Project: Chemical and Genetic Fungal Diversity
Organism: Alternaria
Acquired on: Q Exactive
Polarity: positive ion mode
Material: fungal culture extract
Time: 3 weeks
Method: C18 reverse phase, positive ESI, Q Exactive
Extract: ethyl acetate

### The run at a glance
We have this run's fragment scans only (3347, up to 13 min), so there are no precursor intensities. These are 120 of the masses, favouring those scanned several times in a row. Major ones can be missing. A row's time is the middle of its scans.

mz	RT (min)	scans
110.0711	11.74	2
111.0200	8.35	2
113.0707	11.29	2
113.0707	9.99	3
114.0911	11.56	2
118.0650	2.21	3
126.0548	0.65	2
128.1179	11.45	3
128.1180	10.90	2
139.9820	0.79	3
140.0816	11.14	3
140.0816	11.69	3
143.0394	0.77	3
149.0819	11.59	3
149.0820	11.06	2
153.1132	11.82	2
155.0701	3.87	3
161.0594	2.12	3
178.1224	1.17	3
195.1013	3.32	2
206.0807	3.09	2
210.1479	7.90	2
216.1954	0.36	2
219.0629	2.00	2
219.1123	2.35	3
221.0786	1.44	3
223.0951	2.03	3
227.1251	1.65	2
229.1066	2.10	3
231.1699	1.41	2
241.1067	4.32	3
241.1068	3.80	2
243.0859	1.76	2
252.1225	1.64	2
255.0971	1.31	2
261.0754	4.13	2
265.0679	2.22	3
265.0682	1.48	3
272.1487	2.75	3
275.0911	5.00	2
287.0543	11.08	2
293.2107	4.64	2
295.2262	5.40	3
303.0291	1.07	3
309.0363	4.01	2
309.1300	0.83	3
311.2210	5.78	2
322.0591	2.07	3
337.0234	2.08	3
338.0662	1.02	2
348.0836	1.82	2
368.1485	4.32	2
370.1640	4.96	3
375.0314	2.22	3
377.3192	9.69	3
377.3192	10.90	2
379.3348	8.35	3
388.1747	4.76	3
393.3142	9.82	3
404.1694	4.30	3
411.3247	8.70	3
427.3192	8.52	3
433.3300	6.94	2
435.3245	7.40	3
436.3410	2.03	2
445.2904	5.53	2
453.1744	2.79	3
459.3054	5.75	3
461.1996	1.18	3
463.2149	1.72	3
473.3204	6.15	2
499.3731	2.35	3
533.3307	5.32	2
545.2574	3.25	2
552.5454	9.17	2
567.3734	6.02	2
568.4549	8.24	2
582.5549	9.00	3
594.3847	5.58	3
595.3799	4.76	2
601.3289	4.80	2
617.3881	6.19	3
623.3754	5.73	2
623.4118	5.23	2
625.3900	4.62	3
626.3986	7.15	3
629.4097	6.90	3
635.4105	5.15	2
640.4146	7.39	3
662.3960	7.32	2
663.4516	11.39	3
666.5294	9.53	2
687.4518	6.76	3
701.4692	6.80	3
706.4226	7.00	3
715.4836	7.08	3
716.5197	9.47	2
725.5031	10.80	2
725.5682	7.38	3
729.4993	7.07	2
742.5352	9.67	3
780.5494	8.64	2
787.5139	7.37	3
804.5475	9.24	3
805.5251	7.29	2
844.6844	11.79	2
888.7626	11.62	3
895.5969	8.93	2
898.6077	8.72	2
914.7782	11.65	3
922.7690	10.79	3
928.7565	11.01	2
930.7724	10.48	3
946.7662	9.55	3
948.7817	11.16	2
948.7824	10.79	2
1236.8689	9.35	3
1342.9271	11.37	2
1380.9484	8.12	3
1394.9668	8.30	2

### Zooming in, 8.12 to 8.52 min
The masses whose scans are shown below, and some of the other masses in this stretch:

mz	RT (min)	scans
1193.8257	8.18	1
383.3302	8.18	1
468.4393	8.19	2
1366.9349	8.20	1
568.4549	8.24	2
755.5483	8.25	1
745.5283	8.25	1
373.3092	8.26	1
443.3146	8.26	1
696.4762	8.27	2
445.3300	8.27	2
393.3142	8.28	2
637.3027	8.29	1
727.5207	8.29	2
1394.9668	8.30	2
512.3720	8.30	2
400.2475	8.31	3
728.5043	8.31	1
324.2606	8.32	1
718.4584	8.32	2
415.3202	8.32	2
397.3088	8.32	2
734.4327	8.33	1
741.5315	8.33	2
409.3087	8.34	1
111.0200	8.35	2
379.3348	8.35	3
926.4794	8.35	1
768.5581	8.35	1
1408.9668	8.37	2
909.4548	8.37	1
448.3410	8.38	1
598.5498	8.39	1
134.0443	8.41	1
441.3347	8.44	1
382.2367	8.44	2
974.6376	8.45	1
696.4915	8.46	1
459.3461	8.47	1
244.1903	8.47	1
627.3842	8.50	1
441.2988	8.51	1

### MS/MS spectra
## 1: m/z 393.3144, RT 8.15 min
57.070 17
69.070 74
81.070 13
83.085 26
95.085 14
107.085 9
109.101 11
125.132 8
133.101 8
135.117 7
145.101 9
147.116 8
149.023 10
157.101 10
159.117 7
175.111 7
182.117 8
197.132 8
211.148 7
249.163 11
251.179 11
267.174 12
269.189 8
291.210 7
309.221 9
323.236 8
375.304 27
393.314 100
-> Ion formula C28H41O+; adduct and structure open. This scan alone may not settle the call.
Assigned peaks: m/z 57.070 C4H9+; m/z 69.070 C5H9+; m/z 81.070 C6H9+; m/z 83.085 C6H11+; m/z 95.085 C7H11+; m/z 107.085 C8H11+; m/z 109.101 C8H13+; m/z 125.132 C9H17+; m/z 133.101 C10H13+; m/z 135.117 C10H15+; m/z 145.101 C11H13+; m/z 147.116 C11H15+; m/z 157.101 C12H13+; m/z 159.117 C12H15+; m/z 175.111 C12H15O+; m/z 197.132 C15H17+; m/z 211.148 C16H19+; m/z 249.163 C19H21+; m/z 251.179 C19H23+; m/z 267.174 C19H23O+; m/z 269.189 C19H25O+; m/z 291.210 C22H27+; m/z 309.221 C22H29O+; m/z 323.236 C23H31O+; m/z 375.304 C28H39+; m/z 393.314 precursor

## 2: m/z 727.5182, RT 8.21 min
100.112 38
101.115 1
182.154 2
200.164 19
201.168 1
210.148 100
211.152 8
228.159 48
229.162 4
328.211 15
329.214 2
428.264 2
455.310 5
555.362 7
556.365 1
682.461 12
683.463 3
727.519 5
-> Tentative composition C38H71N4O9+.
Assigned peaks: m/z 100.112 C6H14N+; m/z 200.164 C11H22NO2+; m/z 210.148 C12H20NO2+; m/z 228.159 C12H22NO3+; m/z 328.211 C17H30NO5+; m/z 455.310 C24H43N2O6+; m/z 555.362 C29H51N2O8+; m/z 682.461 C36H64N3O9+; m/z 727.519 precursor

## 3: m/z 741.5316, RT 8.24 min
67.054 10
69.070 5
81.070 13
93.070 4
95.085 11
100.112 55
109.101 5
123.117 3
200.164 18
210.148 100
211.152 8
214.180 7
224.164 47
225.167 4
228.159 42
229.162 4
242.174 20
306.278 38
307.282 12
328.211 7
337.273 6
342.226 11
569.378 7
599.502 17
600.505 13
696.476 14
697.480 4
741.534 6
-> Ion C39H73N4O9+, likely [M+NH4]+ of C39H69N3O9; structure open.
Assigned peaks: m/z 67.054 C5H7+; m/z 69.070 C5H9+; m/z 81.070 C6H9+; m/z 95.085 C7H11+; m/z 100.112 C6H14N+; m/z 109.101 C8H13+; m/z 200.164 C11H22NO2+; m/z 210.148 C12H20NO2+; m/z 214.180 C12H24NO2+; m/z 224.164 C13H22NO2+; m/z 228.159 C12H22NO3+; m/z 242.174 C13H24NO3+; m/z 306.278 C20H36NO+; m/z 328.211 C17H30NO5+; m/z 337.273 C21H37O3+; m/z 342.226 C18H32NO5+; m/z 569.378 C30H53N2O8+; m/z 599.502 C37H65N3O3+•; m/z 696.476 C37H66N3O9+; m/z 741.534 precursor

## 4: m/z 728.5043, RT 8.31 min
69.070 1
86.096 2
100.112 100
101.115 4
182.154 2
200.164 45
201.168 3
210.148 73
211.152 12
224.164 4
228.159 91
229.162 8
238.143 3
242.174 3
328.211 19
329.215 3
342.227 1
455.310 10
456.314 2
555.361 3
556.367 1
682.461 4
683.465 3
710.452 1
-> Tentative composition C38H70N3O10+. This ion alone may not settle the call.
Assigned peaks: m/z 100.112 C6H14N+; m/z 200.164 C11H22NO2+; m/z 210.148 C12H20NO2+; m/z 228.159 C12H22NO3+; m/z 328.211 C17H30NO5+; m/z 455.310 C24H43N2O6+; m/z 682.461 C36H64N3O9+

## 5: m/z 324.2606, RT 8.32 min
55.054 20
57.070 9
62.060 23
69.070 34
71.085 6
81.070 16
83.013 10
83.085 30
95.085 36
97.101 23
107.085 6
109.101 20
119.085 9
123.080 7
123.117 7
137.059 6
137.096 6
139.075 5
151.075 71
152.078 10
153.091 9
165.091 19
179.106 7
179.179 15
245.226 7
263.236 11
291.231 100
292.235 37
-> By mass alone: 123.117 C9H15+, 123.080 C8H11O+, 119.085 C9H11+, 109.101 C8H13+, 107.085 C8H11+, 97.101 C7H13+, 95.085 C7H11+, 83.085 C6H11+, 83.013 C4H3O2+, 81.070 C6H9+, 71.085 C5H11+, 69.070 C5H9+, 62.060 C2H8NO+, 57.070 C4H9+, 55.054 C4H7+.

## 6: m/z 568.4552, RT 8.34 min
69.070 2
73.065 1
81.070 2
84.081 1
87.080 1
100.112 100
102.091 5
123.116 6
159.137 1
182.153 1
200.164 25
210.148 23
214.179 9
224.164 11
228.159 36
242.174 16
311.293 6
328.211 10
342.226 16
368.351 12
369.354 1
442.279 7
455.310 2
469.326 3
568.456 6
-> Ion formula C33H62NO6+; adduct and structure open. Likely class: Fatty Acyls. This scan alone may not settle the call.
Assigned peaks: m/z 100.112 C6H14N+; m/z 102.091 C5H12NO+; m/z 123.116 C9H15+; m/z 200.164 C11H22NO2+; m/z 210.148 C12H20NO2+; m/z 214.179 C12H24NO2+; m/z 224.164 C13H22NO2+; m/z 228.159 C12H22NO3+; m/z 242.174 C13H24NO3+; m/z 311.293 C20H39O2+; m/z 328.211 C17H30NO5+; m/z 342.226 C18H32NO5+; m/z 368.351 C23H46NO2+; m/z 568.456 precursor

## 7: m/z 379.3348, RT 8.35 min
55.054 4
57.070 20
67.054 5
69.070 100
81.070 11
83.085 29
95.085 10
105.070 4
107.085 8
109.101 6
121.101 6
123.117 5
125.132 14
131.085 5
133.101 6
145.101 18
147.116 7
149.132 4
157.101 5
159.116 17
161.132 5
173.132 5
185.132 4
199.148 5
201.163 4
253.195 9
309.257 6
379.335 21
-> Ion formula C28H43+; adduct and structure open. Likely class: Steroids and steroid derivatives.
Assigned peaks: m/z 55.054 C4H7+; m/z 57.070 C4H9+; m/z 67.054 C5H7+; m/z 69.070 C5H9+; m/z 81.070 C6H9+; m/z 83.085 C6H11+; m/z 95.085 C7H11+; m/z 105.070 C8H9+; m/z 107.085 C8H11+; m/z 109.101 C8H13+; m/z 121.101 C9H13+; m/z 123.117 C9H15+; m/z 125.132 C9H17+; m/z 131.085 C10H11+; m/z 133.101 C10H13+; m/z 145.101 C11H13+; m/z 147.116 C11H15+; m/z 149.132 C11H17+; m/z 157.101 C12H13+; m/z 159.116 C12H15+; m/z 161.132 C12H17+; m/z 173.132 C13H17+; m/z 185.132 C14H17+; m/z 199.148 C15H19+; m/z 253.195 C19H25+; m/z 309.257 C23H33+; m/z 379.335 precursor
Ranked candidates: 26% Ergosterol, CC(C)C(C)C=CC(C)C1CCC2C3=CC=C4CC(O)CCC4(C)C3CCC21C as [M+H-H2O]+; 8% CC(C)C(C)C=CC(C)C1CCC2C3C(O)C=C4CC(O)CCC4(C)C3CCC12C as [M+H-2H2O]+; 4% CC1=C(C=CC2=CCCC3(C)C2CCC3C(C)C=CC(C)C(C)C)CC(O)CC1 as [M+H-H2O]+; 3% ergosta-7,22-diene-3beta,6beta-diol, CC(C)C(C)C=CC(C)C1CCC2C3=CC(O)C4CC(O)CCC4(C)C3CCC21C as [M+H-2H2O]+; 59% something else

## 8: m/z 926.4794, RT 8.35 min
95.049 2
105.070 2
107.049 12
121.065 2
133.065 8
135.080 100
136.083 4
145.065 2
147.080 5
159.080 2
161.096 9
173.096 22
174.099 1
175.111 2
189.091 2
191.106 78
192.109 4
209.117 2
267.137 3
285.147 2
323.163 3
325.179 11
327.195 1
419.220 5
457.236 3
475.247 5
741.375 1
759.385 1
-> [M+NH4]+ of C57H64O10; best candidate, uncertain: CC(C)(c1ccc(OCC(O)COc2ccc(C(C)(C)c3ccc(OCC4CO4)cc3)cc2)cc1)c1ccc(OCC(O)COc2ccc(C(C)(C)c3ccc(OCC4CO4)cc3)cc2)cc1. Likely class: Benzene and substituted derivatives.
Assigned peaks: m/z 107.049 C7H7O+; m/z 133.065 C9H9O+; m/z 135.080 C9H11O+; m/z 147.080 C10H11O+; m/z 161.096 C11H13O+; m/z 173.096 C12H13O+; m/z 191.106 C12H15O2+; m/z 325.179 C21H25O3+; m/z 419.220 C27H31O4+; m/z 475.247 C30H35O5+
Ranked candidates for C57H64O10 [M+NH4]+: 65% CC(C)(c1ccc(OCC(O)COc2ccc(C(C)(C)c3ccc(OCC4CO4)cc3)cc2)cc1)c1ccc(OCC(O)COc2ccc(C(C)(C)c3ccc(OCC4CO4)cc3)cc2)cc1; 35% something else

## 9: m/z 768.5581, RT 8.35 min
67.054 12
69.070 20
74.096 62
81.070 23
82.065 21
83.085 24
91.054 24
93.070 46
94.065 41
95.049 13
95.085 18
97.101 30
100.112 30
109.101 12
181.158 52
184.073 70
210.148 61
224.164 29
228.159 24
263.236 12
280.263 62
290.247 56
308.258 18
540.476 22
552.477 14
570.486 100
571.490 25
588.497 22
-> Precursor loses C6H12O6 to 588.497. By mass alone: 109.101 C8H13+, 100.112 C6H14N+, 97.101 C7H13+, 95.085 C7H11+, 95.049 C6H7O+, 94.065 C6H8N+, 93.070 C7H9+, 91.054 C7H7+, 83.085 C6H11+, 82.065 C5H8N+, 81.070 C6H9+, 74.096 C4H12N+, 69.070 C5H9+, 67.054 C5H7+. Often a marker: 91.054 (benzyl or tropylium); isomers are possible.

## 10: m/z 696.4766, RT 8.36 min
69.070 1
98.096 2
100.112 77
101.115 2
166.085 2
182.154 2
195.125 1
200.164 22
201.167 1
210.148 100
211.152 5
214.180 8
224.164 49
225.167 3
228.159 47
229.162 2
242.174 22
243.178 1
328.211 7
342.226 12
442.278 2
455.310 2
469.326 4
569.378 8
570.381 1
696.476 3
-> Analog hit: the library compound | CCC(C)C1C(=O)OC(C(C)C)C(=O)N(C)C(C(C)C)C(=O)OC(C(C)C)C(=O)N(C)C(C(C)C)C(=O)OC(CC(C)C)C(=O)N1C | [M+H]+ | delta +28.0313 | +C2H4. So [M+H]+ of C37H65N3O9.
Assigned peaks: m/z 98.096 C6H12N+; m/z 100.112 C6H14N+; m/z 166.085 C9H12NO2+; m/z 182.154 C11H20NO+; m/z 200.164 C11H22NO2+; m/z 210.148 C12H20NO2+; m/z 214.180 C12H24NO2+; m/z 224.164 C13H22NO2+; m/z 228.159 C12H22NO3+; m/z 242.174 C13H24NO3+; m/z 328.211 C17H30NO5+; m/z 342.226 C18H32NO5+; m/z 442.278 C23H40NO7+; m/z 455.310 C24H43N2O6+; m/z 469.326 C25H45N2O6+; m/z 569.378 C30H53N2O8+; m/z 696.476 precursor

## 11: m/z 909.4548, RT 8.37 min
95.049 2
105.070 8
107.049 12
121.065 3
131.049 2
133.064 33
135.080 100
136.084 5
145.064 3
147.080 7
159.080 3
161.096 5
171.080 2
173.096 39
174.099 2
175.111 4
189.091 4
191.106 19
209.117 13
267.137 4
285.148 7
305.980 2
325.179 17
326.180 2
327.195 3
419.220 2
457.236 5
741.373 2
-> Appears at about the same time as scan 8, and together they fit one molecule, C57H64O10, as [M+NH4]+ there and [M+H]+ here. [M+H]+ of C57H64O10; best candidate, uncertain: CC(C)(c1ccc(OCC(O)COc2ccc(C(C)(C)c3ccc(OCC4CO4)cc3)cc2)cc1)c1ccc(OCC(O)COc2ccc(C(C)(C)c3ccc(OCC4CO4)cc3)cc2)cc1.
Assigned peaks: m/z 105.070 C8H9+; m/z 107.049 C7H7O+; m/z 133.064 C9H9O+; m/z 135.080 C9H11O+; m/z 147.080 C10H11O+; m/z 161.096 C11H13O+; m/z 173.096 C12H13O+; m/z 191.106 C12H15O2+; m/z 209.117 C12H17O3+; m/z 267.137 C18H19O2+; m/z 285.148 C18H21O3+; m/z 325.179 C21H25O3+; m/z 457.236 C30H33O4+
Ranked candidates for C57H64O10 [M+H]+: 56% CC(C)(c1ccc(OCC(O)COc2ccc(C(C)(C)c3ccc(OCC4CO4)cc3)cc2)cc1)c1ccc(OCC(O)COc2ccc(C(C)(C)c3ccc(OCC4CO4)cc3)cc2)cc1; 44% something else

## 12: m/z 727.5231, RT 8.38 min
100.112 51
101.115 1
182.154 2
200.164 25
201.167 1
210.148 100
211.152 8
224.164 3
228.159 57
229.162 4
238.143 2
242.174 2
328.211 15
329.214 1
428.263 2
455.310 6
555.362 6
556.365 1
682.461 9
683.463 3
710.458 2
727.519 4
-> Tentative composition C38H71N4O9+.
Assigned peaks: m/z 100.112 C6H14N+; m/z 200.164 C11H22NO2+; m/z 210.148 C12H20NO2+; m/z 228.159 C12H22NO3+; m/z 328.211 C17H30NO5+; m/z 455.310 C24H43N2O6+; m/z 555.362 C29H51N2O8+; m/z 682.461 C36H64N3O9+; m/z 727.519 precursor

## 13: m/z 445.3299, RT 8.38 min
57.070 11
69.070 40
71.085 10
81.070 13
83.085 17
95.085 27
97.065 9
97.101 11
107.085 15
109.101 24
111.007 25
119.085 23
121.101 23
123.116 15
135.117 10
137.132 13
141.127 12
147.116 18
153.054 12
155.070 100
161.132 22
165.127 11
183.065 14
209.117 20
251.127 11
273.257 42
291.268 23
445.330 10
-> Ion formula C28H45O4+; adduct and structure open. Likely class: Prenol lipids.
Assigned peaks: m/z 57.070 C4H9+; m/z 69.070 C5H9+; m/z 71.085 C5H11+; m/z 81.070 C6H9+; m/z 83.085 C6H11+; m/z 95.085 C7H11+; m/z 97.065 C6H9O+; m/z 97.101 C7H13+; m/z 107.085 C8H11+; m/z 109.101 C8H13+; m/z 111.007 C5H3O3+; m/z 119.085 C9H11+; m/z 121.101 C9H13+; m/z 123.116 C9H15+; m/z 135.117 C10H15+; m/z 137.132 C10H17+; m/z 141.127 C9H17O+; m/z 147.116 C11H15+; m/z 153.054 C8H9O3+; m/z 155.070 C8H11O3+; m/z 161.132 C12H17+; m/z 165.127 C11H17O+; m/z 183.065 C9H11O4+; m/z 209.117 C12H17O3+; m/z 251.127 C14H19O4+; m/z 273.257 C20H33+; m/z 291.268 C20H35O+; m/z 445.330 precursor

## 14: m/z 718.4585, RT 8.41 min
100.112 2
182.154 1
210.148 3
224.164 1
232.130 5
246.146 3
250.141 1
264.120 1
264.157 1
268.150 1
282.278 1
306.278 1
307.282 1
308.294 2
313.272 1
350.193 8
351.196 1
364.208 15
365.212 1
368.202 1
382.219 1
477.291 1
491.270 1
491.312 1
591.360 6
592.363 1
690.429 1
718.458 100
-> Elutes with scan 10, and the two masses fit one molecule, C37H65N3O9, as [M+H]+ there and [M+Na]+ here. The ion is then C37H65N3NaO9+.
Assigned peaks: m/z 100.112 C6H14N+; m/z 182.154 C11H20NO+; m/z 210.148 C12H20NO2+; m/z 224.164 C13H22NO2+; m/z 232.130 C12H19NNaO2+; m/z 246.146 C13H21NNaO2+; m/z 250.141 C12H21NNaO3+; m/z 264.120 C12H19NNaO4+; m/z 264.157 C13H23NNaO3+; m/z 382.219 C18H33NNaO6+; m/z 491.270 C24H40N2NaO7+; m/z 491.312 C27H43N2O6+; m/z 591.360 C30H52N2NaO8+; m/z 690.429 C35H61N3NaO9+; m/z 718.458 precursor

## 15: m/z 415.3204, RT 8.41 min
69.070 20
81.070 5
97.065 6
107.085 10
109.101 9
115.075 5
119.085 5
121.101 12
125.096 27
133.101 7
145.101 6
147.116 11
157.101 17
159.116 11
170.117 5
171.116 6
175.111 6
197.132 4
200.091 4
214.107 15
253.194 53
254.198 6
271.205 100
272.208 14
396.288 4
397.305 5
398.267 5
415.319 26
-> C27H42O3, [M+H]+: diosgenin or an isomer (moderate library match). CC1CCC2(OC1)OC1CC3C4CC=C5CC(O)CCC5(C)C4CCC3(C)C1C2C. (Lipids and lipid-like molecules / Prenol lipids).
Assigned peaks: m/z 107.085 C8H11+; m/z 109.101 C8H13+; m/z 115.075 C6H11O2+; m/z 119.085 C9H11+; m/z 121.101 C9H13+; m/z 125.096 C8H13O+; m/z 133.101 C10H13+; m/z 145.101 C11H13+; m/z 147.116 C11H15+; m/z 157.101 C12H13+; m/z 159.116 C12H15+; m/z 171.116 C13H15+; m/z 175.111 C12H15O+; m/z 197.132 C15H17+; m/z 253.194 C19H25+; m/z 271.205 C19H27O+; m/z 415.319 precursor

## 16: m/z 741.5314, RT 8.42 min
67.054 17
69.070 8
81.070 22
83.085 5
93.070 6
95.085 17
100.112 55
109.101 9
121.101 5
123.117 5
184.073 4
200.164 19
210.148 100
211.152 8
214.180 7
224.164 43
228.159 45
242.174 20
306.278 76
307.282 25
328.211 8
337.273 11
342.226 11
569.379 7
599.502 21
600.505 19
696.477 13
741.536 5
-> Ion C39H73N4O9+, likely [M+NH4]+ of C39H69N3O9; structure open.
Assigned peaks: m/z 67.054 C5H7+; m/z 69.070 C5H9+; m/z 81.070 C6H9+; m/z 83.085 C6H11+; m/z 93.070 C7H9+; m/z 95.085 C7H11+; m/z 100.112 C6H14N+; m/z 109.101 C8H13+; m/z 121.101 C9H13+; m/z 123.117 C9H15+; m/z 200.164 C11H22NO2+; m/z 210.148 C12H20NO2+; m/z 214.180 C12H24NO2+; m/z 224.164 C13H22NO2+; m/z 228.159 C12H22NO3+; m/z 242.174 C13H24NO3+; m/z 306.278 C20H36NO+; m/z 328.211 C17H30NO5+; m/z 337.273 C21H37O3+; m/z 342.226 C18H32NO5+; m/z 569.379 C30H53N2O8+; m/z 599.502 C37H65N3O3+•; m/z 696.477 C37H66N3O9+; m/z 741.536 precursor

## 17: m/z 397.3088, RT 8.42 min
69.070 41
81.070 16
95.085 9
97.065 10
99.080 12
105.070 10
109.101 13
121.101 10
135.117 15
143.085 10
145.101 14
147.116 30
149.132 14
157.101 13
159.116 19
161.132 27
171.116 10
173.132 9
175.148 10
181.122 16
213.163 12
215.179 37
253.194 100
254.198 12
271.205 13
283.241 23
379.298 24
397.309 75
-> Ion formula C27H41O2+; adduct and structure open.
Assigned peaks: m/z 69.070 C5H9+; m/z 81.070 C6H9+; m/z 95.085 C7H11+; m/z 97.065 C6H9O+; m/z 99.080 C6H11O+; m/z 105.070 C8H9+; m/z 109.101 C8H13+; m/z 121.101 C9H13+; m/z 135.117 C10H15+; m/z 143.085 C11H11+; m/z 145.101 C11H13+; m/z 147.116 C11H15+; m/z 149.132 C11H17+; m/z 157.101 C12H13+; m/z 159.116 C12H15+; m/z 161.132 C12H17+; m/z 171.116 C13H15+; m/z 173.132 C13H17+; m/z 175.148 C13H19+; m/z 181.122 C11H17O2+; m/z 213.163 C16H21+; m/z 215.179 C16H23+; m/z 253.194 C19H25+; m/z 271.205 C19H27O+; m/z 283.241 C21H31+; m/z 379.298 C27H39O+; m/z 397.309 precursor

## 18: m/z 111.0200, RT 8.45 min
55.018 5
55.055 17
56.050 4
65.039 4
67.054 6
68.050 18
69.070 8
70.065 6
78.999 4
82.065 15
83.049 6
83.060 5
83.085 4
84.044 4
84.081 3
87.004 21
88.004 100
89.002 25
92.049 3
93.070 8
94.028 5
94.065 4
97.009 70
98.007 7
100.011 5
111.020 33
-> By mass alone: 55.018 C3H3O+.

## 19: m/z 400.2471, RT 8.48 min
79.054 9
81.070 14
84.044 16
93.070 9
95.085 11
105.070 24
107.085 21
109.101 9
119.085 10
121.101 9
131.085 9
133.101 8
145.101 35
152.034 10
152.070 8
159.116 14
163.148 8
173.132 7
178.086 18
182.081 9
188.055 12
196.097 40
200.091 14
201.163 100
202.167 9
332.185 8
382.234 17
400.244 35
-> [M+H]+ of C24H33NO4. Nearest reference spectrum Altersetin, CC=CC=CC1C=CC2CC(C)CCC2C1(C)C(O)=C1C(=O)C(C(C)O)N=C1O; the fit is partial, so an isomer is as likely. Ambiguous: CC=CC=CC1C=CC2CC(C)CCC2C1(C)C(=O)c1c(O)[nH]c(C(C)O)c1O fits too. (Organoheterocyclic compounds / Pyrrolines).
Assigned peaks: m/z 79.054 C6H7+; m/z 81.070 C6H9+; m/z 84.044 C4H6NO+; m/z 93.070 C7H9+; m/z 95.085 C7H11+; m/z 105.070 C8H9+; m/z 107.085 C8H11+; m/z 109.101 C8H13+; m/z 119.085 C9H11+; m/z 121.101 C9H13+; m/z 131.085 C10H11+; m/z 133.101 C10H13+; m/z 145.101 C11H13+; m/z 152.034 C7H6NO3+; m/z 152.070 C8H10NO2+; m/z 159.116 C12H15+; m/z 163.148 C12H19+; m/z 173.132 C13H17+; m/z 178.086 C10H12NO2+; m/z 182.081 C9H12NO3+; m/z 196.097 C10H14NO3+; m/z 201.163 C15H21+; m/z 332.185 C19H26NO4+; m/z 400.244 precursor

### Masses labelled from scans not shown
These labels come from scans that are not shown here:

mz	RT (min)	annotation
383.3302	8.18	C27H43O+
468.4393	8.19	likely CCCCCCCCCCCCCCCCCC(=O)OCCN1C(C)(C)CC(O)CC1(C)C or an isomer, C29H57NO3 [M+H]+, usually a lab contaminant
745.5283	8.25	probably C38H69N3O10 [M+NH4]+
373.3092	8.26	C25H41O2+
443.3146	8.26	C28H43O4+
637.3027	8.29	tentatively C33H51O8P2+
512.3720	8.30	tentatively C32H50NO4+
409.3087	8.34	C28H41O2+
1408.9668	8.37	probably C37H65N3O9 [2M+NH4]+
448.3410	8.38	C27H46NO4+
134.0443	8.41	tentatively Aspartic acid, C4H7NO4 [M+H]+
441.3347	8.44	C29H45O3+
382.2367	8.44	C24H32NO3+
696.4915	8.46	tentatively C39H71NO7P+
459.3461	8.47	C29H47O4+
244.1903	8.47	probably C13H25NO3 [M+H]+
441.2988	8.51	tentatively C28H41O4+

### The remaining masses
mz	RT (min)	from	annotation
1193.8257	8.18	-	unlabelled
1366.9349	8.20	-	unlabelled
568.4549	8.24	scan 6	probably C33H62NO6+
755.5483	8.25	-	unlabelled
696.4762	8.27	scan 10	probably C37H65N3O9 [M+H]+
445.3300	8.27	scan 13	C28H45O4+
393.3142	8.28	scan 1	probably C28H41O+
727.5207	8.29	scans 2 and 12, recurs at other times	tentatively C38H71N4O9+ (perhaps background, or a peak's tail)
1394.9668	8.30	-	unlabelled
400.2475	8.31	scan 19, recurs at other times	tentatively Altersetin or an isomer, C24H33NO4 [M+H]+ (perhaps background, or a peak's tail)
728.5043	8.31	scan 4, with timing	probably [M+H]+ of the molecule that gives 745.5283 (C38H69N3O10)
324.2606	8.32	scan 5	unlabelled
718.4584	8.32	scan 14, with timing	probably [M+Na]+ of the molecule that gives 696.4762 (C37H65N3O9)
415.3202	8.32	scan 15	tentatively diosgenin or an isomer, C27H42O3 [M+H]+
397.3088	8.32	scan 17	C27H41O2+
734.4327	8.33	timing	probably [M+K]+ of the molecule that gives 696.4762 (C37H65N3O9)
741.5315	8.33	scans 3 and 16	probably C39H69N3O9 [M+NH4]+
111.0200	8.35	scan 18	unlabelled
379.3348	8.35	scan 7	C28H43+
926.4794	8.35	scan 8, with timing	probably [M+NH4]+ of the molecule that gives 909.4548 (C57H64O10), usually a lab contaminant
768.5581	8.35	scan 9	unlabelled
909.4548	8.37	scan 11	tentatively CC(C)(c1ccc(OCC(O)COc2ccc(C(C)(C)c3ccc(OCC4CO4)cc3)cc2)cc1)c1ccc(OCC(O)COc2ccc(C(C)(C)c3ccc(OCC4CO4)cc3)cc2)cc1, C57H64O10 [M+H]+, usually a lab contaminant
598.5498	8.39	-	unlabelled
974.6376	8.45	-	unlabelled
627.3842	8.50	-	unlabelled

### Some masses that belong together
- At 8.25 min, 2 masses probably come from one molecule, C38H69N3O10: 745.5283 [M+NH4]+ and 728.5043 [M+H]+.
- At 8.27 min, 3 masses probably come from one molecule, C37H65N3O9: 696.4762 [M+H]+, 718.4584 [M+Na]+ and 734.4327 [M+K]+.
- At 8.37 min, 2 masses probably come from one molecule, tentatively CC(C)(c1ccc(OCC(O)COc2ccc(C(C)(C)c3ccc(OCC4CO4)cc3)cc2)cc1)c1ccc(OCC(O)COc2ccc(C(C)(C)c3ccc(OCC4CO4)cc3)cc2)cc1 (C57H64O10), usually a lab contaminant: 909.4548 [M+H]+ and 926.4794 [M+NH4]+.